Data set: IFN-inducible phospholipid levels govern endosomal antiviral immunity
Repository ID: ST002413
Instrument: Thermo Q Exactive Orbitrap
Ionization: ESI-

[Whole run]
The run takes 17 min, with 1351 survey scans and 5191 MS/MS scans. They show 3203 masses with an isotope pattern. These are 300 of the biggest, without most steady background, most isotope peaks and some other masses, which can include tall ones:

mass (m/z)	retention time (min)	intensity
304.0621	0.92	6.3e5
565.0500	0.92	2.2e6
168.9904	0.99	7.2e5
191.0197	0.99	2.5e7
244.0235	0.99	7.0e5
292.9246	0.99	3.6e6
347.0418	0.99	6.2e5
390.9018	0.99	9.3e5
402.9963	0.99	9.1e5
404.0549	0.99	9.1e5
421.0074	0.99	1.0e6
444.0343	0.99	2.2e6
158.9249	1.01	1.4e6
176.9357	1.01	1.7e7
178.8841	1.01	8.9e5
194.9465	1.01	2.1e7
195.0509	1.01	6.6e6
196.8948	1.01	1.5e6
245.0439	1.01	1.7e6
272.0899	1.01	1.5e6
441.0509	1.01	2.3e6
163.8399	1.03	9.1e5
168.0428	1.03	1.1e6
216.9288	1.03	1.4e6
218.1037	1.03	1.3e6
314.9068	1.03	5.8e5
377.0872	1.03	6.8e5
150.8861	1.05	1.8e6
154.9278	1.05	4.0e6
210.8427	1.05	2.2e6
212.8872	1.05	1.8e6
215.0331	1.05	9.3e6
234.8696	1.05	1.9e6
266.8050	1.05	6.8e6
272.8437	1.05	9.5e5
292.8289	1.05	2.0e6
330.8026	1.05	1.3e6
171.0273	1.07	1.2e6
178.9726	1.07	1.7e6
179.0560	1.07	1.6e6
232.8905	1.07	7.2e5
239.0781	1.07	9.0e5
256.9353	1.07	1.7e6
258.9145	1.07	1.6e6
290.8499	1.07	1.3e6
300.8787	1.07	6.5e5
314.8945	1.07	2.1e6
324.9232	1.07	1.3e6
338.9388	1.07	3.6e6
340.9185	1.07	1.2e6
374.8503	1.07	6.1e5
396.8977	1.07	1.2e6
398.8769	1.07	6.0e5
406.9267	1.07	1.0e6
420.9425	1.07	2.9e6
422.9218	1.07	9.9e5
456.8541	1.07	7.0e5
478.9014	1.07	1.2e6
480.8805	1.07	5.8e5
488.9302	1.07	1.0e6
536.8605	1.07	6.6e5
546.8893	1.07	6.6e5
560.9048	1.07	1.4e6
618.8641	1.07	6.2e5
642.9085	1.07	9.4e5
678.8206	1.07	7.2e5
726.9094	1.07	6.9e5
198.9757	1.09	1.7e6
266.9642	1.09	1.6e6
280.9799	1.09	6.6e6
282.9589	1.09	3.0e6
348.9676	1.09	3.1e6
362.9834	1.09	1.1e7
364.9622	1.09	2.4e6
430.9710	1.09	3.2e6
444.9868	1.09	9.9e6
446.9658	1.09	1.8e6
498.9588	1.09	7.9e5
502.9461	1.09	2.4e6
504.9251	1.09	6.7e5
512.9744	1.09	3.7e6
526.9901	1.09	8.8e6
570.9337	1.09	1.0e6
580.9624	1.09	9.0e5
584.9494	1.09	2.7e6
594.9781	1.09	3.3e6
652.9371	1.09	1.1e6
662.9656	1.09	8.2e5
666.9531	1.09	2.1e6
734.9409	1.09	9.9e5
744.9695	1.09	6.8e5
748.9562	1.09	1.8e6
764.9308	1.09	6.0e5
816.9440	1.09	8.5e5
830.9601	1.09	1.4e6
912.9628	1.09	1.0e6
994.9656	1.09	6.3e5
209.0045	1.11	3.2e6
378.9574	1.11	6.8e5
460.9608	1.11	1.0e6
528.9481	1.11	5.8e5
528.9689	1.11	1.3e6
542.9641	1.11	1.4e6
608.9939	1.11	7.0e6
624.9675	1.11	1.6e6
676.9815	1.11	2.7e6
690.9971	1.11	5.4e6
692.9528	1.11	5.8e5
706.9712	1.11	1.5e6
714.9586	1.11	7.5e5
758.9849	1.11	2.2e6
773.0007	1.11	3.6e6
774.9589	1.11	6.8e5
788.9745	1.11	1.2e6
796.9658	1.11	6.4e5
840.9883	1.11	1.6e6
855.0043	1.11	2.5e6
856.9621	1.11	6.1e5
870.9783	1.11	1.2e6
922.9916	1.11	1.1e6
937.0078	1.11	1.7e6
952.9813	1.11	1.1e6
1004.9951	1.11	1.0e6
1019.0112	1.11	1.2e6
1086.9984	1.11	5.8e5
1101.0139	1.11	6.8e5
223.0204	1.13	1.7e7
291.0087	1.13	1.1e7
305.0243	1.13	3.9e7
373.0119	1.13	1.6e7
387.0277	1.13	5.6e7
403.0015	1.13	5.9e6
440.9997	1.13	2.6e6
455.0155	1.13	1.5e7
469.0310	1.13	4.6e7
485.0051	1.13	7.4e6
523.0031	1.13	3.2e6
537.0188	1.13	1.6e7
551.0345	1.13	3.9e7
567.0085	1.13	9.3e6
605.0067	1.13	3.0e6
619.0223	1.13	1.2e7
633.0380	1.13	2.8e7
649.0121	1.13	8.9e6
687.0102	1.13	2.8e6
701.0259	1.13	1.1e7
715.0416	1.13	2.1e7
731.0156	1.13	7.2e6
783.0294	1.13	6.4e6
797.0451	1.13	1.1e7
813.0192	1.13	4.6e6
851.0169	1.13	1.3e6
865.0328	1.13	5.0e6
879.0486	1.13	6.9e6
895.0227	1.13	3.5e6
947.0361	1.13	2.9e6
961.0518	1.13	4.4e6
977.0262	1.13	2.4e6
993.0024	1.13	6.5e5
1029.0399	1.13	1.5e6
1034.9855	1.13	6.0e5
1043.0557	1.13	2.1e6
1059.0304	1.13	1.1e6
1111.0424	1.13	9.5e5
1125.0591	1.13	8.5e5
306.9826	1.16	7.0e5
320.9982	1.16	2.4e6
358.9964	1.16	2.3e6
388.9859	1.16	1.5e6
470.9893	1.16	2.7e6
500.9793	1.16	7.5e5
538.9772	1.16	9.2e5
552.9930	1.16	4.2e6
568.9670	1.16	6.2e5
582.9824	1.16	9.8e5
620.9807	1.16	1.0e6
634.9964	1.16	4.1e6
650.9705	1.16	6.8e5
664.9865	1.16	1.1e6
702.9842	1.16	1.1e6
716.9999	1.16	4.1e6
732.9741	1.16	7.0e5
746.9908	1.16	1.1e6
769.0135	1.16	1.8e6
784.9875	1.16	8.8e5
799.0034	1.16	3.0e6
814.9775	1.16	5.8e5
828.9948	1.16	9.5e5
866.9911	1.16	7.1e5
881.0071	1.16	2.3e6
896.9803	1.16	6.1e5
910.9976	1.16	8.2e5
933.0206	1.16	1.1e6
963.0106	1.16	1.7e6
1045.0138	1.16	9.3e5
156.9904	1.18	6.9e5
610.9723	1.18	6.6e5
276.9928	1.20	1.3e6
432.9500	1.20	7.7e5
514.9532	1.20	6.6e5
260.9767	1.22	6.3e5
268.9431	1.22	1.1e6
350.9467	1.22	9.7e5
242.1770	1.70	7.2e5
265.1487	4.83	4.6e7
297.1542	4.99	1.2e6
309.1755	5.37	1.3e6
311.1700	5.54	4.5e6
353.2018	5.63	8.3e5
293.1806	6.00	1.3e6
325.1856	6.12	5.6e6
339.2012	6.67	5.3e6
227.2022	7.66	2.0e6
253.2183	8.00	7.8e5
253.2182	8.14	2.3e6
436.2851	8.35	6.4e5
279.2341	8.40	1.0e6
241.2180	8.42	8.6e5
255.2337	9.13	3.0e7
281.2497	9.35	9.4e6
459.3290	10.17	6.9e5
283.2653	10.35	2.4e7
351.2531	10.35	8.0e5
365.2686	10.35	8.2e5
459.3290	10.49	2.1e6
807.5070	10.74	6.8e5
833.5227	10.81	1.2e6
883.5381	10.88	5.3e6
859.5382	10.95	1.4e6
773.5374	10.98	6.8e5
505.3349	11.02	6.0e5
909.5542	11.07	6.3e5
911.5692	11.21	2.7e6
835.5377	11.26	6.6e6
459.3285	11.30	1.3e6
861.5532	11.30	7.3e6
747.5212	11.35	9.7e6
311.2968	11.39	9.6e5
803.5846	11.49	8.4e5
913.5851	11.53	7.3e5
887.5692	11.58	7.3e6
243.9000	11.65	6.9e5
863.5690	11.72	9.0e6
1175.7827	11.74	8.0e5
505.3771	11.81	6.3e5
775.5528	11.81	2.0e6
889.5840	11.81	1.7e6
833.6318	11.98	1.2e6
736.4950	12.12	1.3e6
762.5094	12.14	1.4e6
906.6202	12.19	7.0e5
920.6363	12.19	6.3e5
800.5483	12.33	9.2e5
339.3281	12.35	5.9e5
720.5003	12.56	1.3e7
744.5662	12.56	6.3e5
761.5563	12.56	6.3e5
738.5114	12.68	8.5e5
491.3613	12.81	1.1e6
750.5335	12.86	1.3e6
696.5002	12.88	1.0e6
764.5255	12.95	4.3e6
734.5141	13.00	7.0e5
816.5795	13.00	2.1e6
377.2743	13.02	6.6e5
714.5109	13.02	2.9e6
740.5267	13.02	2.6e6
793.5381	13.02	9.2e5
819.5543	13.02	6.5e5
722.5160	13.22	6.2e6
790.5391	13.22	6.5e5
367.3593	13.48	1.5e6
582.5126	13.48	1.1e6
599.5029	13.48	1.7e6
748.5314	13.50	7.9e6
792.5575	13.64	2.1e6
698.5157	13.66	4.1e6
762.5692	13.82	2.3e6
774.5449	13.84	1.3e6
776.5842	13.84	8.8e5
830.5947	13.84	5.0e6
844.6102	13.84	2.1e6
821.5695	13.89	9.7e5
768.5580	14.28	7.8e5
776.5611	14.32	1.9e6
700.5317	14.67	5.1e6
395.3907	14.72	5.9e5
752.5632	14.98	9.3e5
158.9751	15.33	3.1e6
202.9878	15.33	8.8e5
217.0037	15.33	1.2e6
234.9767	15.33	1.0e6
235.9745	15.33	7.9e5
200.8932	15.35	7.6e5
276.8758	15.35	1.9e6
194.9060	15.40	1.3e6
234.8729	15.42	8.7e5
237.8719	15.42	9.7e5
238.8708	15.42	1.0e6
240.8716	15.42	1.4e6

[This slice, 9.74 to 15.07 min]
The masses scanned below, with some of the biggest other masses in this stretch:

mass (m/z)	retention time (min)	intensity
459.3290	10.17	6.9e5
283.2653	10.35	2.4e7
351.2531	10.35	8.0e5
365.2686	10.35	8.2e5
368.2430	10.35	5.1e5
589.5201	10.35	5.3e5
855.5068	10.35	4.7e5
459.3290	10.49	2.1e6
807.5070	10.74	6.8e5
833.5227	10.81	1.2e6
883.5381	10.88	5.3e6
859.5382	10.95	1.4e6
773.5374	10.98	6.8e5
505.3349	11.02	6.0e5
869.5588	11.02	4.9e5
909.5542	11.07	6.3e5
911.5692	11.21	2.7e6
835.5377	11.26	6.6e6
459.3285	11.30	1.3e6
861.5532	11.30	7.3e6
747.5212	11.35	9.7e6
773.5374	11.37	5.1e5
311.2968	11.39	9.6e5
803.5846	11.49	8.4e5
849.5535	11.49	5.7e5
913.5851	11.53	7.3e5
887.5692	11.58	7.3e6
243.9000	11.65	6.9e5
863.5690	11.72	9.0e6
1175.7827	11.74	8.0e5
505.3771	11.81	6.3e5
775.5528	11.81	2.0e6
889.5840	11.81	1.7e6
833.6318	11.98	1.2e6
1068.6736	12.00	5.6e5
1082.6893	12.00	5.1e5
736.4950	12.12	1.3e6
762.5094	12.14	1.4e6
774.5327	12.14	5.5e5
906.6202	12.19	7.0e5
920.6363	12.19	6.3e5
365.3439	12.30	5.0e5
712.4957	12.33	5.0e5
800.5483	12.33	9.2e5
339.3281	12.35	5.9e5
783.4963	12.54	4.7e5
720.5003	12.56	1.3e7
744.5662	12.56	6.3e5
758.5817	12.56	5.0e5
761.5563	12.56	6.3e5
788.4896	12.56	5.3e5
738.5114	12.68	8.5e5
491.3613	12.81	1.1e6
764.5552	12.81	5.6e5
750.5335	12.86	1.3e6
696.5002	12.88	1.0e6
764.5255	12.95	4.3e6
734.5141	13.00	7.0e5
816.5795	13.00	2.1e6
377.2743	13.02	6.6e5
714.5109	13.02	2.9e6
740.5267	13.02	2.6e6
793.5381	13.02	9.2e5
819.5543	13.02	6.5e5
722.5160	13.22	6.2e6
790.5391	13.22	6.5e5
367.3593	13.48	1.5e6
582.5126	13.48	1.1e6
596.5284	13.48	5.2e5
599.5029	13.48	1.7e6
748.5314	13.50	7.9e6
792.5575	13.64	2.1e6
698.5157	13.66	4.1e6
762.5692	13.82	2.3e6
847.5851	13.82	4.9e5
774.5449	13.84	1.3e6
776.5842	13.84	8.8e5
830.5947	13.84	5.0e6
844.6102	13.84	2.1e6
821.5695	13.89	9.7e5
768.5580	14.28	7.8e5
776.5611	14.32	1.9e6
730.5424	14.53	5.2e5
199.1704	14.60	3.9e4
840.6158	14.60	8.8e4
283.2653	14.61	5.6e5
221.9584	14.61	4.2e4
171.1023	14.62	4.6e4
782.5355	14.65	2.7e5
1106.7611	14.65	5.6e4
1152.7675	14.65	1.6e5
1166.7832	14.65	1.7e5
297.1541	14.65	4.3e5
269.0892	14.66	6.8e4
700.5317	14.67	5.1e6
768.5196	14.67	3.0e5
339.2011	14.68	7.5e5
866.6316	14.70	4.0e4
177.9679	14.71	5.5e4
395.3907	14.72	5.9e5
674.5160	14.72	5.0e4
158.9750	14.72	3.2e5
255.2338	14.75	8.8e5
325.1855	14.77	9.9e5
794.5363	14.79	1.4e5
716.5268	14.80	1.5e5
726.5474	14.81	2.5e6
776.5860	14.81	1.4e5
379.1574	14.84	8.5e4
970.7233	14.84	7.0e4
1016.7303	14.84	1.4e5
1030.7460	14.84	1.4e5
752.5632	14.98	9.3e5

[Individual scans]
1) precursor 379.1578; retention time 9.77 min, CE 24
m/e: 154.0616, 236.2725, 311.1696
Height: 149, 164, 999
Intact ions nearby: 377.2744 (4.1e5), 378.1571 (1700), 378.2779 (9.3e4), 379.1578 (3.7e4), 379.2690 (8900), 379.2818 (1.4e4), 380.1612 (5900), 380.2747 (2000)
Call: Tentative composition C18H28NaO5S-. This ion alone may not settle the call.
Peak formulas, by exact mass:
  311.1696 = C17H27O3S- loss of CHNaO2

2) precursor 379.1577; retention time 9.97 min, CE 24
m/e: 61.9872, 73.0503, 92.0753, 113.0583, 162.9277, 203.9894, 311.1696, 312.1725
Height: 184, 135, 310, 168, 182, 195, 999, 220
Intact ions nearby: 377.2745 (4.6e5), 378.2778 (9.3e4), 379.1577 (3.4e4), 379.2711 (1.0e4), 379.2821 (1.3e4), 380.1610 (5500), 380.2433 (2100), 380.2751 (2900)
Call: Composition C18H28NaO5S-; not identified further. This ion alone may not settle the call.

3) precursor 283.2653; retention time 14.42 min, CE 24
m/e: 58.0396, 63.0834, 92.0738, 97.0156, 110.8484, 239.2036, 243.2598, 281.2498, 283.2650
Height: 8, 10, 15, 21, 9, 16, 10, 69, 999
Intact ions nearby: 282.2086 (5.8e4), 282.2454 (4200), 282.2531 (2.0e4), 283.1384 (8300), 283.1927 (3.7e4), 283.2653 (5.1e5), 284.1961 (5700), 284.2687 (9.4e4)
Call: Composition C18H35O2-; not identified further. This scan alone may not settle the call.

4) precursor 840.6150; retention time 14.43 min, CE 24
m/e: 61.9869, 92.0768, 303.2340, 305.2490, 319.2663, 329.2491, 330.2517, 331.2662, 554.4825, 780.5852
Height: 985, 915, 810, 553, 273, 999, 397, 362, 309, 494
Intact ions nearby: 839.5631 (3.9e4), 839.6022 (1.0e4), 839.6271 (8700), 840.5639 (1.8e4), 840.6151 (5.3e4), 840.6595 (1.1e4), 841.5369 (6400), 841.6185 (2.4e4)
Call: Tentative composition C47H87NO9P-.

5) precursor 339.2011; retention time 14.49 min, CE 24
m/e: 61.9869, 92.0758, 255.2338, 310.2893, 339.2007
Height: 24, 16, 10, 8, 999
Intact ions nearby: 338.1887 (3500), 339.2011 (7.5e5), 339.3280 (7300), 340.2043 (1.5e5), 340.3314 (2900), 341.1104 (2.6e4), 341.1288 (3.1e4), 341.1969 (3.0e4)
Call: Tentative composition C19H31O3S-. This scan alone may not settle the call.

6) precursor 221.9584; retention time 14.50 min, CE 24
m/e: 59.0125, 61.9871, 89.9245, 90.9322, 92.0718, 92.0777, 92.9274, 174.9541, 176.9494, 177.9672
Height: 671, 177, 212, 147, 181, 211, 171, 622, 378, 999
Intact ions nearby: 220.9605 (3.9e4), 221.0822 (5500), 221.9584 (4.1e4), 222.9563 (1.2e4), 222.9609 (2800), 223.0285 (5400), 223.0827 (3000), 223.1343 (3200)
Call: Reads as inorganic or metal-containing ion.

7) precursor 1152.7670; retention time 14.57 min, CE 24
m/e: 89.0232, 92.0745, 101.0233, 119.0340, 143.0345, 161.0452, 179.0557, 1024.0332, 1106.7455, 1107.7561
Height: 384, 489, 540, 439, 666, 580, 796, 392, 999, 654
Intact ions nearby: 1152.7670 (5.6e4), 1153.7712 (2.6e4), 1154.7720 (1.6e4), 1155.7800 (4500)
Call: Tentative composition C59H110NO20-.

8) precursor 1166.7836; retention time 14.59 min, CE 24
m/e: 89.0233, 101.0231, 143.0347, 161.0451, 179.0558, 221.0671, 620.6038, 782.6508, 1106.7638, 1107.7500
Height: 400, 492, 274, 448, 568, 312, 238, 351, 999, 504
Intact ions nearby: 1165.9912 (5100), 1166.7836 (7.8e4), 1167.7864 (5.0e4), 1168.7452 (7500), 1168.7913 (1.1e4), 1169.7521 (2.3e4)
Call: Composition C60H112NO20-; not identified further.

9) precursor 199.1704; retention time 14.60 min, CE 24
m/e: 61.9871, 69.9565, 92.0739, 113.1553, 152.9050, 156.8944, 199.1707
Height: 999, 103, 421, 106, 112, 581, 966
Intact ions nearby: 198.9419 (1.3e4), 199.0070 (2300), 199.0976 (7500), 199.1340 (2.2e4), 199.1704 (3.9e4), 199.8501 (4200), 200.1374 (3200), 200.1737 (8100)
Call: Reads as inorganic or metal-containing ion. The spectrum may be mixed.

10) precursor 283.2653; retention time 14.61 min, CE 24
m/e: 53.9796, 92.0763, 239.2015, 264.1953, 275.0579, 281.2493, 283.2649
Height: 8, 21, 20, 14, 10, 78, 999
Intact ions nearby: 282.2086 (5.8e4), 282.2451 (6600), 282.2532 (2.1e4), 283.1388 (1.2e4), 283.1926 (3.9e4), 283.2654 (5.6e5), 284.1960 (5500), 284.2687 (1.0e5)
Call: Composition C18H35O2-; not identified further. May be an in-source fragment.

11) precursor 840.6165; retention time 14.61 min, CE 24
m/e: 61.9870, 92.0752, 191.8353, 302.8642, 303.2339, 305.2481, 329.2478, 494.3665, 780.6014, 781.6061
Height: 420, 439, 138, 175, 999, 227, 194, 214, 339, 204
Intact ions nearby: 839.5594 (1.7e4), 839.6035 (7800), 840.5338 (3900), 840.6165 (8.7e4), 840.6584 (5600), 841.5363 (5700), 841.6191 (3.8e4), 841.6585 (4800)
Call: Tentative composition C47H87NO9P-.

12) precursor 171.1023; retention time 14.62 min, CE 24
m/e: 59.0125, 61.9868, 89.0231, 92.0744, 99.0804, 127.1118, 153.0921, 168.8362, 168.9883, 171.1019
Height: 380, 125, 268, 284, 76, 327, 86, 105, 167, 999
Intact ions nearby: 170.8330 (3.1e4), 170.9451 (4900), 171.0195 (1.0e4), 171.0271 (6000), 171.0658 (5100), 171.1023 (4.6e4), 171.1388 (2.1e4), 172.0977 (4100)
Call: Neutral losses: CO2 to 127.1118. The spectrum may be mixed.

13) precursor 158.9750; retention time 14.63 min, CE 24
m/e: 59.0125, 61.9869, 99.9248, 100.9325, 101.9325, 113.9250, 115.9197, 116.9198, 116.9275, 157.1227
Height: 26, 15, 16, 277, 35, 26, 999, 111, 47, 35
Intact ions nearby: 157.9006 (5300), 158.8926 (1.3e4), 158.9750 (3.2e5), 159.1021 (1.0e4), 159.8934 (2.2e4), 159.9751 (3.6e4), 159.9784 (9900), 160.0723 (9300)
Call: Reads as inorganic or metal-containing ion.

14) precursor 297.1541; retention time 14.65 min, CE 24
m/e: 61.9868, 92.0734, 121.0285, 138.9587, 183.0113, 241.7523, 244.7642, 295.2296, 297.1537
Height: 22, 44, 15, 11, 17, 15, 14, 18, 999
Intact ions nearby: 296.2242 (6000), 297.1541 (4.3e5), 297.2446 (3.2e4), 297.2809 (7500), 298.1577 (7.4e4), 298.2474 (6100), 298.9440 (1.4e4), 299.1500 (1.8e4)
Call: Composition C16H25O3S-; not identified further. This scan alone may not settle the call.

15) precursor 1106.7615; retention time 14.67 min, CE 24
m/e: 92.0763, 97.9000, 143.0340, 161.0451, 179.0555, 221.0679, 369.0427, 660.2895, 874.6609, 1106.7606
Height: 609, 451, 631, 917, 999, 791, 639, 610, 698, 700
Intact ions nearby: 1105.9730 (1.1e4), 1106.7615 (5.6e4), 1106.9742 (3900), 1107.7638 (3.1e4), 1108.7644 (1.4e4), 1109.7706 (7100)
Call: Comes out with scan 8, and the two masses fit one molecule, C58H109NO18, as [M+CH3COO]- there and [M-H]- here. Tentatively iGb3Cer d18:1/22:0, CCCCCCCCCCCCCC=CC(O)C(COC1OC(CO)C(OC2OC(CO)C(O)C(OC3OC(CO)C(O)C(O)C3O)C2O)C(O)C1O)NC(=O)CCCCCCCCCCCCCCCCCCCCC or a related isomer (C58H109NO18, [M-H]-).

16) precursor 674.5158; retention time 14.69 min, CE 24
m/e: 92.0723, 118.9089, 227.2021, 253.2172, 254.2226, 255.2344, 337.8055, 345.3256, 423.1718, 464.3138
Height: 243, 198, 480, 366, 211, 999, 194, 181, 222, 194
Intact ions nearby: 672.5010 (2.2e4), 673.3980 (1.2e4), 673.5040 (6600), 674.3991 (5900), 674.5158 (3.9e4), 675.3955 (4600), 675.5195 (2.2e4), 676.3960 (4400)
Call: Probably PE O-32:1, C37H74NO7P, as [M-H]-.
Peak formulas, by exact mass:
  255.2344 = C16H31O2-
  253.2172 = C16H29O2-
  227.2021 = C14H27O2-
  92.0723 = C3H10NO2-

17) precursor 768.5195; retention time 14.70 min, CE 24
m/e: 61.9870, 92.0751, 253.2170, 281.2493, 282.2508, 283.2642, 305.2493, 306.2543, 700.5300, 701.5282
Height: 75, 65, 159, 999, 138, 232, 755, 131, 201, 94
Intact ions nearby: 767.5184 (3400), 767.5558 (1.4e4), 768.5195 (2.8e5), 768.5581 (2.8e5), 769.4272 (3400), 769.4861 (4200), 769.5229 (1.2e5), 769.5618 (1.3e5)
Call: Composition C40H76NNaO9P-; not identified further. Class: Glycerophospholipids. This ion alone may not settle the call.
Peak formulas, by exact mass:
  700.5300 = C39H75NO7P- loss of CHNaO2
  305.2493 = C20H33O2-
  283.2642 = C18H35O2-
  281.2493 = C18H33O2-
  253.2170 = C16H29O2-

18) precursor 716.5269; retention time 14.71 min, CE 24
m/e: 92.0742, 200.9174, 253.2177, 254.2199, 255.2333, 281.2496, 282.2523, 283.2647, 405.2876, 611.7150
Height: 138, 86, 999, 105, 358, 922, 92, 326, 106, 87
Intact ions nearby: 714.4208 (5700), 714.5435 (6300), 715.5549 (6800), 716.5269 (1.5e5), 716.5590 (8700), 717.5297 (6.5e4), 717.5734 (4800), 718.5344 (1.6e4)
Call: Ion C39H75NO8P-, likely [M-H]- of C39H76NO8P; structure open. Class: Glycerophospholipids.
Peak formulas, by exact mass:
  283.2647 = C18H35O2-
  281.2496 = C18H33O2-
  255.2333 = C16H31O2-
  253.2177 = C16H29O2-

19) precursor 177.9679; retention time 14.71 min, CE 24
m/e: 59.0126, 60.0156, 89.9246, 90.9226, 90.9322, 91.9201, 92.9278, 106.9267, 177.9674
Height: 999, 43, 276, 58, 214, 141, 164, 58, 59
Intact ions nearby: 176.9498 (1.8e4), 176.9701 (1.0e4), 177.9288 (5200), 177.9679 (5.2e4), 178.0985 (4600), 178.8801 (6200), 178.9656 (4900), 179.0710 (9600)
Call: Reads as inorganic or metal-containing ion.

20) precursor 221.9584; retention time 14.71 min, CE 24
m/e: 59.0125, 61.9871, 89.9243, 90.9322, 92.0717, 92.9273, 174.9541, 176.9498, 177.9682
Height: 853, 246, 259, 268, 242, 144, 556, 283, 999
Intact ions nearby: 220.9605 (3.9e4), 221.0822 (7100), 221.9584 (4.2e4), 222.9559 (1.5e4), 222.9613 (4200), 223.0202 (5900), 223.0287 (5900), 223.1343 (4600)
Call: Reads as inorganic or metal-containing ion.

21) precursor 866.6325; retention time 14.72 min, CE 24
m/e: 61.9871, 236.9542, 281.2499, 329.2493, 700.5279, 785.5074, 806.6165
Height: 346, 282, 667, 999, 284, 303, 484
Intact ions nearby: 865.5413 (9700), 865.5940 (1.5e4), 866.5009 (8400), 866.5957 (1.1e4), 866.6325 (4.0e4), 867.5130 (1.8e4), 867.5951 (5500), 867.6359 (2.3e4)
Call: Tentative composition C49H89NO9P-. This scan alone may not settle the call.

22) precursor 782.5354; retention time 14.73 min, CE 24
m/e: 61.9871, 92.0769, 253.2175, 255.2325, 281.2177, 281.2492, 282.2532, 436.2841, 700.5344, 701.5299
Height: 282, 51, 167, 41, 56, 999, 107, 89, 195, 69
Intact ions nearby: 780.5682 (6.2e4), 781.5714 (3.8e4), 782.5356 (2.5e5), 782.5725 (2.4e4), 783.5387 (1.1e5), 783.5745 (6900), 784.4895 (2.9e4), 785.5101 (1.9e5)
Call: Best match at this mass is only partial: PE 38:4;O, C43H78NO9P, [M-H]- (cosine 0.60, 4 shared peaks).

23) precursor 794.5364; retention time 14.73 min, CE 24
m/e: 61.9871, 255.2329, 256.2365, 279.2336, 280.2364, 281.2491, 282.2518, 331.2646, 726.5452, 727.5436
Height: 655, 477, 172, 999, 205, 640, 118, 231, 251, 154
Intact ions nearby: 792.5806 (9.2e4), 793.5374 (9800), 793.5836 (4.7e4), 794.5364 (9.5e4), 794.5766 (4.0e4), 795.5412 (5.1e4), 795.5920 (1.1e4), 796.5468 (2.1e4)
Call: Tentative composition C42H78NNaO9P-. This ion alone may not settle the call.
Peak formulas, by exact mass:
  331.2646 = C22H35O2-
  281.2491 = C18H33O2-
  279.2336 = C18H31O2-
  255.2329 = C16H31O2-

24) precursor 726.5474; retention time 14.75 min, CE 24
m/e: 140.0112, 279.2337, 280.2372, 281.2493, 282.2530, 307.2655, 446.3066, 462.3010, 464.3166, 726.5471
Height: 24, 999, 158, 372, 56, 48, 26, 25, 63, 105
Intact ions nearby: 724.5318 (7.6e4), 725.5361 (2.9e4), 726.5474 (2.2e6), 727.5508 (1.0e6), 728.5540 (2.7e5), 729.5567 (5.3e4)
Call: Ion C41H77NO7P-, likely [M-H]- of C41H78NO7P; structure open. Class: Glycerophospholipids.
Peak formulas, by exact mass:
  726.5471 = C41H77NO7P- (precursor)
  464.3166 = C23H47NO6P-
  307.2655 = C20H35O2-
  281.2493 = C18H33O2-
  279.2337 = C18H31O2-

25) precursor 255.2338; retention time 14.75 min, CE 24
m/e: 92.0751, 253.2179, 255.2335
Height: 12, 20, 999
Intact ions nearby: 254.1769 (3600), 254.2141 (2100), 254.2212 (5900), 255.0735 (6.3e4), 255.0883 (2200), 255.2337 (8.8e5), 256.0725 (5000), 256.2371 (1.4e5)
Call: Tentative composition C16H31O2-. May be an in-source fragment.

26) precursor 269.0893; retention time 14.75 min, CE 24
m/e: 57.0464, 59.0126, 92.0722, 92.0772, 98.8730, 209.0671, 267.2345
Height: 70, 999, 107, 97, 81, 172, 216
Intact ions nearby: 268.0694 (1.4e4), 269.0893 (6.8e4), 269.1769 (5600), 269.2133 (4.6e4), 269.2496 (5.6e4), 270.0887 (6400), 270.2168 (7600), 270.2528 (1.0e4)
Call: Unknown. The spectrum may be mixed.

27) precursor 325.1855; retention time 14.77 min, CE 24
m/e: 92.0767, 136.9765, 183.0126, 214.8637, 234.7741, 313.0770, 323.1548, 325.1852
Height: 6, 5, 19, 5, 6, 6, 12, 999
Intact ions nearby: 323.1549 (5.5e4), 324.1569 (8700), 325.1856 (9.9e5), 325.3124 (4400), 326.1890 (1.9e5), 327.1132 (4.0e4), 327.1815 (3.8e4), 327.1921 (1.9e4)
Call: Composition C18H29O3S-; not identified further. This scan alone may not settle the call.

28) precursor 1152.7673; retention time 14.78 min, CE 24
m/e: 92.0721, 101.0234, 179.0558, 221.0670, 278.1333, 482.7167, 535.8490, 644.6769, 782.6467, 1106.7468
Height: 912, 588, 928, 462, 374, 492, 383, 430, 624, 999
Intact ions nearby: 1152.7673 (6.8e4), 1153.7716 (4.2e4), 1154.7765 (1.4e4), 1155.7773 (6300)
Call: Appears at about the same time as scan 15, and together they fit one molecule, C58H109NO18, as [M-H]- there and [M+HCOO]- here. That would make the ion C59H110NO20-.

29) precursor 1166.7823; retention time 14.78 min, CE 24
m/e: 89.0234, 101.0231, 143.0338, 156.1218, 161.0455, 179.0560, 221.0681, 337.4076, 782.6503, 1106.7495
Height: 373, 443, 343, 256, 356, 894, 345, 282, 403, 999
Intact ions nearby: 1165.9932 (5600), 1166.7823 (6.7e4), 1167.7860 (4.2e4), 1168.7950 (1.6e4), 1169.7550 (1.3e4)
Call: Composition C60H112NO20-; not identified further.

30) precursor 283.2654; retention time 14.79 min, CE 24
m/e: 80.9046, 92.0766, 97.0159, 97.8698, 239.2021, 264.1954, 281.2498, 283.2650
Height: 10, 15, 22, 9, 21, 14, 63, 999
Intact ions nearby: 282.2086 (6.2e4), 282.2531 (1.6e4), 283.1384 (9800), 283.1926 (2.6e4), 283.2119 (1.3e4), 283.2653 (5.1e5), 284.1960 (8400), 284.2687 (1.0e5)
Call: Composition C18H35O2-; not identified further. May be an in-source fragment.

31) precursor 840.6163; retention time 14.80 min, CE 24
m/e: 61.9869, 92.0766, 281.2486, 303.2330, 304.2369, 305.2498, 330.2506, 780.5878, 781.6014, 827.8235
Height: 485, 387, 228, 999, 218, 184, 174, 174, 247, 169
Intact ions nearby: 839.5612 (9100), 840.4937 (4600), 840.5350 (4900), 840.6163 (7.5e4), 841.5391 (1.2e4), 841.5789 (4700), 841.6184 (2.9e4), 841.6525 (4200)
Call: Tentative composition C47H87NO9P-.
Peak formulas, by exact mass:
  781.6014 = C45H84NO7P-•
  305.2498 = C20H33O2-
  303.2330 = C20H31O2-
  281.2486 = C18H33O2-

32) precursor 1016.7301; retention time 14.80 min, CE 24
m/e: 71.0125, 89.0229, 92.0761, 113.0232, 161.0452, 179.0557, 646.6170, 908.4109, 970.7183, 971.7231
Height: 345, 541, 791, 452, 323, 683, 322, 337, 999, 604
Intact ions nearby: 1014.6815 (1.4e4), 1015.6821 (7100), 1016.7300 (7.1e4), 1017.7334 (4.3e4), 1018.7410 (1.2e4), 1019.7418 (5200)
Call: Tentative composition C55H102NO15-.

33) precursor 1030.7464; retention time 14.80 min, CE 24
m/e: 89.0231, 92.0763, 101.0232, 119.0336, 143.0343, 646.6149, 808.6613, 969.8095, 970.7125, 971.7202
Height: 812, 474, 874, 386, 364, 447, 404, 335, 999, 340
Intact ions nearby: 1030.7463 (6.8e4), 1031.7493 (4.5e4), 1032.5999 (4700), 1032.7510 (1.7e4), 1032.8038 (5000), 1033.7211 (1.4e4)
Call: Composition C56H104NO15-; not identified further.

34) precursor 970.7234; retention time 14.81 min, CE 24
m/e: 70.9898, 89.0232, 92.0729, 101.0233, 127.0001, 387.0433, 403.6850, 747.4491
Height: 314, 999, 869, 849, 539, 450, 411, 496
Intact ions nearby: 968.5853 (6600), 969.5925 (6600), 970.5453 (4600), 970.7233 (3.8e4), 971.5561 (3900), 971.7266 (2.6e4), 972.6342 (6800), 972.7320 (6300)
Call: Comes out with scan 33, and together they fit one molecule, C54H101NO13, as [M+CH3COO]- there and [M-H]- here. So this ion is probably C54H100NO13-.

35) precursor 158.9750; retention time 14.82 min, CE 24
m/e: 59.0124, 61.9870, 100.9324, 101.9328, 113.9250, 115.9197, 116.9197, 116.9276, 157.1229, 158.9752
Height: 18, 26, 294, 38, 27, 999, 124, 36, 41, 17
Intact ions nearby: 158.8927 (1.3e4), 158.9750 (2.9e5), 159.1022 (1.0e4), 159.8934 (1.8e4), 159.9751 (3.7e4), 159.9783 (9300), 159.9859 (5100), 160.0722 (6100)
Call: Reads as inorganic or metal-containing ion.

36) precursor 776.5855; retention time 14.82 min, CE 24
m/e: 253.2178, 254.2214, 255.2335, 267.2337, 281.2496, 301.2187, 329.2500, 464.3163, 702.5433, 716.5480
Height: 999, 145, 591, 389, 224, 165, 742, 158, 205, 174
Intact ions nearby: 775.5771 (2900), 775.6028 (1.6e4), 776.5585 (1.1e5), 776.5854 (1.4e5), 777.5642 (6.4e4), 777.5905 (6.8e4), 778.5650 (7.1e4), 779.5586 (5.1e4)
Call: Tentative composition C42H83NO9P-. Class: Glycerophospholipids.
Peak formulas, by exact mass:
  464.3163 = C23H47NO6P-
  329.2500 = C22H33O2-
  301.2187 = C20H29O2-
  281.2496 = C18H33O2-
  267.2337 = C17H31O2-
  255.2335 = C16H31O2-
  253.2178 = C16H29O2-

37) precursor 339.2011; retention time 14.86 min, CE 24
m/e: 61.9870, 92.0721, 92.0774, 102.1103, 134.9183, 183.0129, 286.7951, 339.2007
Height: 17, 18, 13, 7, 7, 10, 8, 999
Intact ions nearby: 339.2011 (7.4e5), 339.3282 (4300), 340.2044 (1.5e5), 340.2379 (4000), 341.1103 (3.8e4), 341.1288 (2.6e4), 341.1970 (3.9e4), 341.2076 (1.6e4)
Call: Tentative composition C19H31O3S-. This scan alone may not settle the call.

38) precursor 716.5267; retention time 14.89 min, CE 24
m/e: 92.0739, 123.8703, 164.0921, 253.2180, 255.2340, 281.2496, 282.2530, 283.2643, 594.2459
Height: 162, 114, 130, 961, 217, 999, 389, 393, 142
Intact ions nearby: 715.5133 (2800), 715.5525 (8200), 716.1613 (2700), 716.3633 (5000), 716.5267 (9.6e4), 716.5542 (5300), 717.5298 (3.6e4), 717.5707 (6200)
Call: Ion C39H75NO8P-, likely [M-H]- of C39H76NO8P; structure open. Class: Glycerophospholipids.
Peak formulas, by exact mass:
  283.2643 = C18H35O2-
  281.2496 = C18H33O2-
  255.2340 = C16H31O2-
  253.2180 = C16H29O2-

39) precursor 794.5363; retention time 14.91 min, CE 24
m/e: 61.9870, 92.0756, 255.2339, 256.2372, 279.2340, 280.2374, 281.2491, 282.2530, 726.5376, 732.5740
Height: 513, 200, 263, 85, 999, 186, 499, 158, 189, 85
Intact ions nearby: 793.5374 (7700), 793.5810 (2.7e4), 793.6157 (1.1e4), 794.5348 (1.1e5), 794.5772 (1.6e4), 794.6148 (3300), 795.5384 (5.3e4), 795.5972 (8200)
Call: Elutes with scan 24, and together they fit one molecule, C41H78NO7P, as [M-H]- there and [M-H+HCOONa]- here. The ion is then C42H78NNaO9P-.
Peak formulas, by exact mass:
  281.2491 = C18H33O2-
  279.2340 = C18H31O2-
  255.2339 = C16H31O2-

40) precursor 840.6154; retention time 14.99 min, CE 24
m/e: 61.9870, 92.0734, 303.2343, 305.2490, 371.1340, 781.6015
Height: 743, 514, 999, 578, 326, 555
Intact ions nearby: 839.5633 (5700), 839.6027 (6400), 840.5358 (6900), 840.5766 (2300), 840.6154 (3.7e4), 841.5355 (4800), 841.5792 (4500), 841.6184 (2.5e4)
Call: Tentative composition C47H87NO9P-. Class: Glycerophospholipids.
Peak formulas, by exact mass:
  781.6015 = C45H84NO7P-•
  305.2490 = C20H33O2-
  303.2343 = C20H31O2-

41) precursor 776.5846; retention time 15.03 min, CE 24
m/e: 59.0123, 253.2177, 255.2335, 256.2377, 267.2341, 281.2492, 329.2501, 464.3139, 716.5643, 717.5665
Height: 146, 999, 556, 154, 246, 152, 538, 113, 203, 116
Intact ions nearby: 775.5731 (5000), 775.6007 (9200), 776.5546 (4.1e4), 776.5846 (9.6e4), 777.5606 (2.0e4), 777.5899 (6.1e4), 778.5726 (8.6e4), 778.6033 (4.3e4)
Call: Tentative composition C42H83NO9P-. Class: Glycerophospholipids.
Peak formulas, by exact mass:
  329.2501 = C22H33O2-
  281.2492 = C18H33O2-
  267.2341 = C17H31O2-
  255.2335 = C16H31O2-
  253.2177 = C16H29O2-

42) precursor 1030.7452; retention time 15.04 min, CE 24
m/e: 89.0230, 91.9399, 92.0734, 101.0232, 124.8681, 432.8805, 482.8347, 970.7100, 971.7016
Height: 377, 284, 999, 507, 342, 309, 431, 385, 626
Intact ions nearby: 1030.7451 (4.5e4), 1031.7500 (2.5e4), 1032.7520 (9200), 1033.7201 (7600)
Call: Tentative composition C56H104NO15-. Much of the strong signal is not assigned to this ion.

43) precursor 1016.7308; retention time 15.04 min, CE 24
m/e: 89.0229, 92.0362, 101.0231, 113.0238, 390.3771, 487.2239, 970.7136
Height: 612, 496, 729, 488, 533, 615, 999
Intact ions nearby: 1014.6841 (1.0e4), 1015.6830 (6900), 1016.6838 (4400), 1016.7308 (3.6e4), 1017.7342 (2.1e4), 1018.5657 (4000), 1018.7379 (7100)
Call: This mass peaks at the same time as that of scan 33, and the two masses fit one molecule, C54H101NO13, as [M+CH3COO]- there and [M+HCOO]- here. That would make the ion C55H102NO15-.

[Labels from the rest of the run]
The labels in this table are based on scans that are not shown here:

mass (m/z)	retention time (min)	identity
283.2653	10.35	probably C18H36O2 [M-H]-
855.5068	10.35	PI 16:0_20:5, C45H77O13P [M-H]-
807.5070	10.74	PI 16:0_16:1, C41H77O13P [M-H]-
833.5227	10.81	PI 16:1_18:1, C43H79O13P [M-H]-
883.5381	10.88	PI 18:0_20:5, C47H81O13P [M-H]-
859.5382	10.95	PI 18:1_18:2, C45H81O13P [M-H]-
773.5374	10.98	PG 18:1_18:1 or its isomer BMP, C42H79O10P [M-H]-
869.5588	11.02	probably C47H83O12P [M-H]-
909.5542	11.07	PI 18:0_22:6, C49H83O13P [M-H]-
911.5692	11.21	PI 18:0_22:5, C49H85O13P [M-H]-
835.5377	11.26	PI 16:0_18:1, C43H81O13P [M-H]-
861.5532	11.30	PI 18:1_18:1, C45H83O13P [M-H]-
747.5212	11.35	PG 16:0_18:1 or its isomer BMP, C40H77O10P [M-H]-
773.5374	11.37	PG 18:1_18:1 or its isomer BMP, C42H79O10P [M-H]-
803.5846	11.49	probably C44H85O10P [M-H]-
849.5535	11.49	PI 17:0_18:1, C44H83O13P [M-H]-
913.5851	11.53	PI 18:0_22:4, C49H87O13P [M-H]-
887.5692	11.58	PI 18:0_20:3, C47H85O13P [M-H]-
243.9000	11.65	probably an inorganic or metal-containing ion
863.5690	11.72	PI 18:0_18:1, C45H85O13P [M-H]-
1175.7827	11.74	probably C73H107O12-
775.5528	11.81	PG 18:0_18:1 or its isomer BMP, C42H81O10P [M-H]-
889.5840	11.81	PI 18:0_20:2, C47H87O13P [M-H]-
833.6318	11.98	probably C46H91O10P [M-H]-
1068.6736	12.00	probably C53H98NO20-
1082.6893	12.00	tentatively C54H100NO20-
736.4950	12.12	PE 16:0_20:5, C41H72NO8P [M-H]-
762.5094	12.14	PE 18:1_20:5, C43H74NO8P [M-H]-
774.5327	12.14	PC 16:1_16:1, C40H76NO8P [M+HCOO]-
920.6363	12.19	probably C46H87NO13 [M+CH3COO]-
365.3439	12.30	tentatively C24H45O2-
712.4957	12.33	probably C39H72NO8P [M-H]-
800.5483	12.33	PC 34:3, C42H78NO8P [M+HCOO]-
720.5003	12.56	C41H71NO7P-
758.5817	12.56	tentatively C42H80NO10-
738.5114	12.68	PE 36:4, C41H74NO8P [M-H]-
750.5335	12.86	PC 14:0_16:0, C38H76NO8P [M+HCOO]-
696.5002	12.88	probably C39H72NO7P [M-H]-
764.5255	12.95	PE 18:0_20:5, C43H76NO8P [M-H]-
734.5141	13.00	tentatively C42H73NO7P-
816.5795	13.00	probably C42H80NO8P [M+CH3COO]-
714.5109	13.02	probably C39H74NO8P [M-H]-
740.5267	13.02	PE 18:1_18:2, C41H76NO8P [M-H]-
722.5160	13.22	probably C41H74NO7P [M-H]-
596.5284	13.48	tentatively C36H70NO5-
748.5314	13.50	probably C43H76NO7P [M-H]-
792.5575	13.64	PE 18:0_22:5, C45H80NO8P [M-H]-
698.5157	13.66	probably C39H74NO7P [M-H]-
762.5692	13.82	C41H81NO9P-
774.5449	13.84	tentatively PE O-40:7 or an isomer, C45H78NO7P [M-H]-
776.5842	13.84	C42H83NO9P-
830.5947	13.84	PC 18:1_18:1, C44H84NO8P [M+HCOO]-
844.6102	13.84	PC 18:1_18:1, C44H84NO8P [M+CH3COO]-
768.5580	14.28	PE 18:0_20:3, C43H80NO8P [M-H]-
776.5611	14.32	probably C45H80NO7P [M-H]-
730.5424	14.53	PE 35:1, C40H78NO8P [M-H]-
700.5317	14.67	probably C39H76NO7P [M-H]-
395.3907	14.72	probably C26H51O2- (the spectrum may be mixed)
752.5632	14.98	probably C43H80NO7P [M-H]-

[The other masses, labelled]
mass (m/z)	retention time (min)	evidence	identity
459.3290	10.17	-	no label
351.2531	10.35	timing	probably [M-H+HCOONa]- of the molecule that gives 283.2653 (C18H36O2)
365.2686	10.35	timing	probably [M-H+CH3COONa]- of the molecule that gives 283.2653 (C18H36O2)
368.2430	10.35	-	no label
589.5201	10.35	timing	probably [2M+Na-2H]- of the molecule that gives 283.2653 (C18H36O2)
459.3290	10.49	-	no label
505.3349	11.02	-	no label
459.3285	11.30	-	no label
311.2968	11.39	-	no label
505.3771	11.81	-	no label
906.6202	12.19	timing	probably [M+HCOO]- of the molecule that gives 920.6363 (C46H87NO13)
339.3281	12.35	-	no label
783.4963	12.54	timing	probably [M+NO3]- of the molecule that gives 720.5003 (C41H72NO7P)
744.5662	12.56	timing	probably [M+HCOO]- of the molecule that gives 758.5817 (tentatively C40H77NO8)
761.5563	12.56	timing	probably [M+NO3]- of the molecule that gives 758.5817 (tentatively C40H77NO8)
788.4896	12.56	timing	probably [M-H+HCOONa]- of the molecule that gives 720.5003 (C41H72NO7P)
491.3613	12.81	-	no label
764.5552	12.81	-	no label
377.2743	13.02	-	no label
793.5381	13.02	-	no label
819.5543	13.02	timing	probably [M+NO3]- of the molecule that gives 816.5795 (C42H80NO8P)
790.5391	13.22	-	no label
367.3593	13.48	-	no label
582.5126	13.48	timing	probably [M+HCOO]- of the molecule that gives 596.5284 (tentatively C34H67NO3)
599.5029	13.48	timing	probably [M+NO3]- of the molecule that gives 596.5284 (tentatively C34H67NO3)
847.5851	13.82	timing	probably [M+NO3]- of the molecule that gives 830.5947 (PC 18:1_18:1)
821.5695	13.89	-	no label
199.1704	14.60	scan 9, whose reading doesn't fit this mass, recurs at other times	no label (perhaps background, or a peak's tail)
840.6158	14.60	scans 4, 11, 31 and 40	tentatively C47H87NO9P-
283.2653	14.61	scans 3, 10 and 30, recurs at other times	probably C18H35O2- (perhaps background, or a peak's tail)
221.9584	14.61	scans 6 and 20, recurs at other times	probably an inorganic or metal-containing ion (perhaps background, or a peak's tail)
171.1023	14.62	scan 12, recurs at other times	no label (perhaps background, or a peak's tail)
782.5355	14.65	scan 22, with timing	probably [M-H+CH3COONa]- of the molecule that gives 700.5317 (C39H76NO7P)
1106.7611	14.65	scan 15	tentatively iGb3Cer d18:1/22:0 or an isomer, C58H109NO18 [M-H]-
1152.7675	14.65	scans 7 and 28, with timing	probably [M+HCOO]- of the molecule that gives 1106.7611 (tentatively iGb3Cer d18:1/22:0 or an isomer)
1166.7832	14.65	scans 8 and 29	probably C60H112NO20-
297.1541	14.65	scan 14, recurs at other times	probably C16H25O3S- (perhaps background, or a peak's tail)
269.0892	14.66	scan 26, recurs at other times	no label (perhaps background, or a peak's tail)
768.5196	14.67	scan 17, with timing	probably [M-H+HCOONa]- of the molecule that gives 700.5317 (C39H76NO7P)
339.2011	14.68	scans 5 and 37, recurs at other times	tentatively C19H31O3S- (perhaps background, or a peak's tail)
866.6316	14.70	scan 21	tentatively C49H89NO9P-
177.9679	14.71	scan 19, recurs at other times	probably an inorganic or metal-containing ion (perhaps background, or a peak's tail)
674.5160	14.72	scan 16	likely PE O-32:1, C37H74NO7P [M-H]-
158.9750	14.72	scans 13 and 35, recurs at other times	probably an inorganic or metal-containing ion (perhaps background, or a peak's tail)
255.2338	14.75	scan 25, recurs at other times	tentatively C16H31O2- (perhaps background, or a peak's tail)
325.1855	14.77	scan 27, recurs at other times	probably C18H29O3S- (perhaps background, or a peak's tail)
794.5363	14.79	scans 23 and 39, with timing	probably [M-H+HCOONa]- of the molecule that gives 726.5474 (C41H78NO7P)
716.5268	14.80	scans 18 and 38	probably C39H76NO8P [M-H]-
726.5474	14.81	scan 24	probably C41H78NO7P [M-H]-
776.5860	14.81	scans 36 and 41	tentatively C42H83NO9P-
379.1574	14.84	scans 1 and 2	tentatively C18H28NaO5S-
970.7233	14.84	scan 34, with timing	probably [M-H]- of the molecule that gives 1030.7460 (C54H101NO13)
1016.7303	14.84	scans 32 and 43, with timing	probably [M+HCOO]- of the molecule that gives 1030.7460 (C54H101NO13)
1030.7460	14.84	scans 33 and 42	probably C56H104NO15-, which with 970.7233 and 1016.7303 fits [M+CH3COO]- of C54H101NO13

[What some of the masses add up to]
- At 10.35 min, 4 masses probably come from one molecule, C18H36O2: 283.2653 [M-H]-, 351.2531 [M-H+HCOONa]-, 365.2686 [M-H+CH3COONa]- and 589.5201 [2M+Na-2H]-.
- At 12.19 min, 2 masses probably come from one molecule, C46H87NO13: 920.6363 [M+CH3COO]- and 906.6202 [M+HCOO]-.
- At 12.56 min, 3 masses probably come from one molecule, C41H72NO7P: 720.5003 [M-H]-, 783.4963 [M+NO3]- and 788.4896 [M-H+HCOONa]-.
- At 12.56 min, 3 masses probably come from one molecule, C40H77NO8: 758.5817 [M+CH3COO]-, 744.5662 [M+HCOO]- and 761.5563 [M+NO3]-.
- At 13.00 min, 2 masses probably come from one molecule, C42H80NO8P: 816.5795 [M+CH3COO]- and 819.5543 [M+NO3]-.
- At 13.48 min, 3 masses probably come from one molecule, C34H67NO3: 596.5284 [M+CH3COO]-, 582.5126 [M+HCOO]- and 599.5029 [M+NO3]-.
- At 13.84 min, 2 masses probably come from one molecule, PC 18:1_18:1 (C44H84NO8P): 830.5947 [M+HCOO]- and 847.5851 [M+NO3]-.
- At 14.65 min, 2 masses probably come from one molecule, tentatively iGb3Cer d18:1/22:0 or an isomer (C58H109NO18): 1106.7611 [M-H]- and 1152.7675 [M+HCOO]-.
- At 14.67 min, 3 masses probably come from one molecule, C39H76NO7P: 700.5317 [M-H]-, 768.5196 [M-H+HCOONa]- and 782.5355 [M-H+CH3COONa]-.
- At 14.81 min, 2 masses probably come from one molecule, C41H78NO7P: 726.5474 [M-H]- and 794.5363 [M-H+HCOONa]-.
- At 14.84 min, 3 masses probably come from one molecule, C54H101NO13: 1030.7460 [M+CH3COO]-, 970.7233 [M-H]- and 1016.7303 [M+HCOO]-.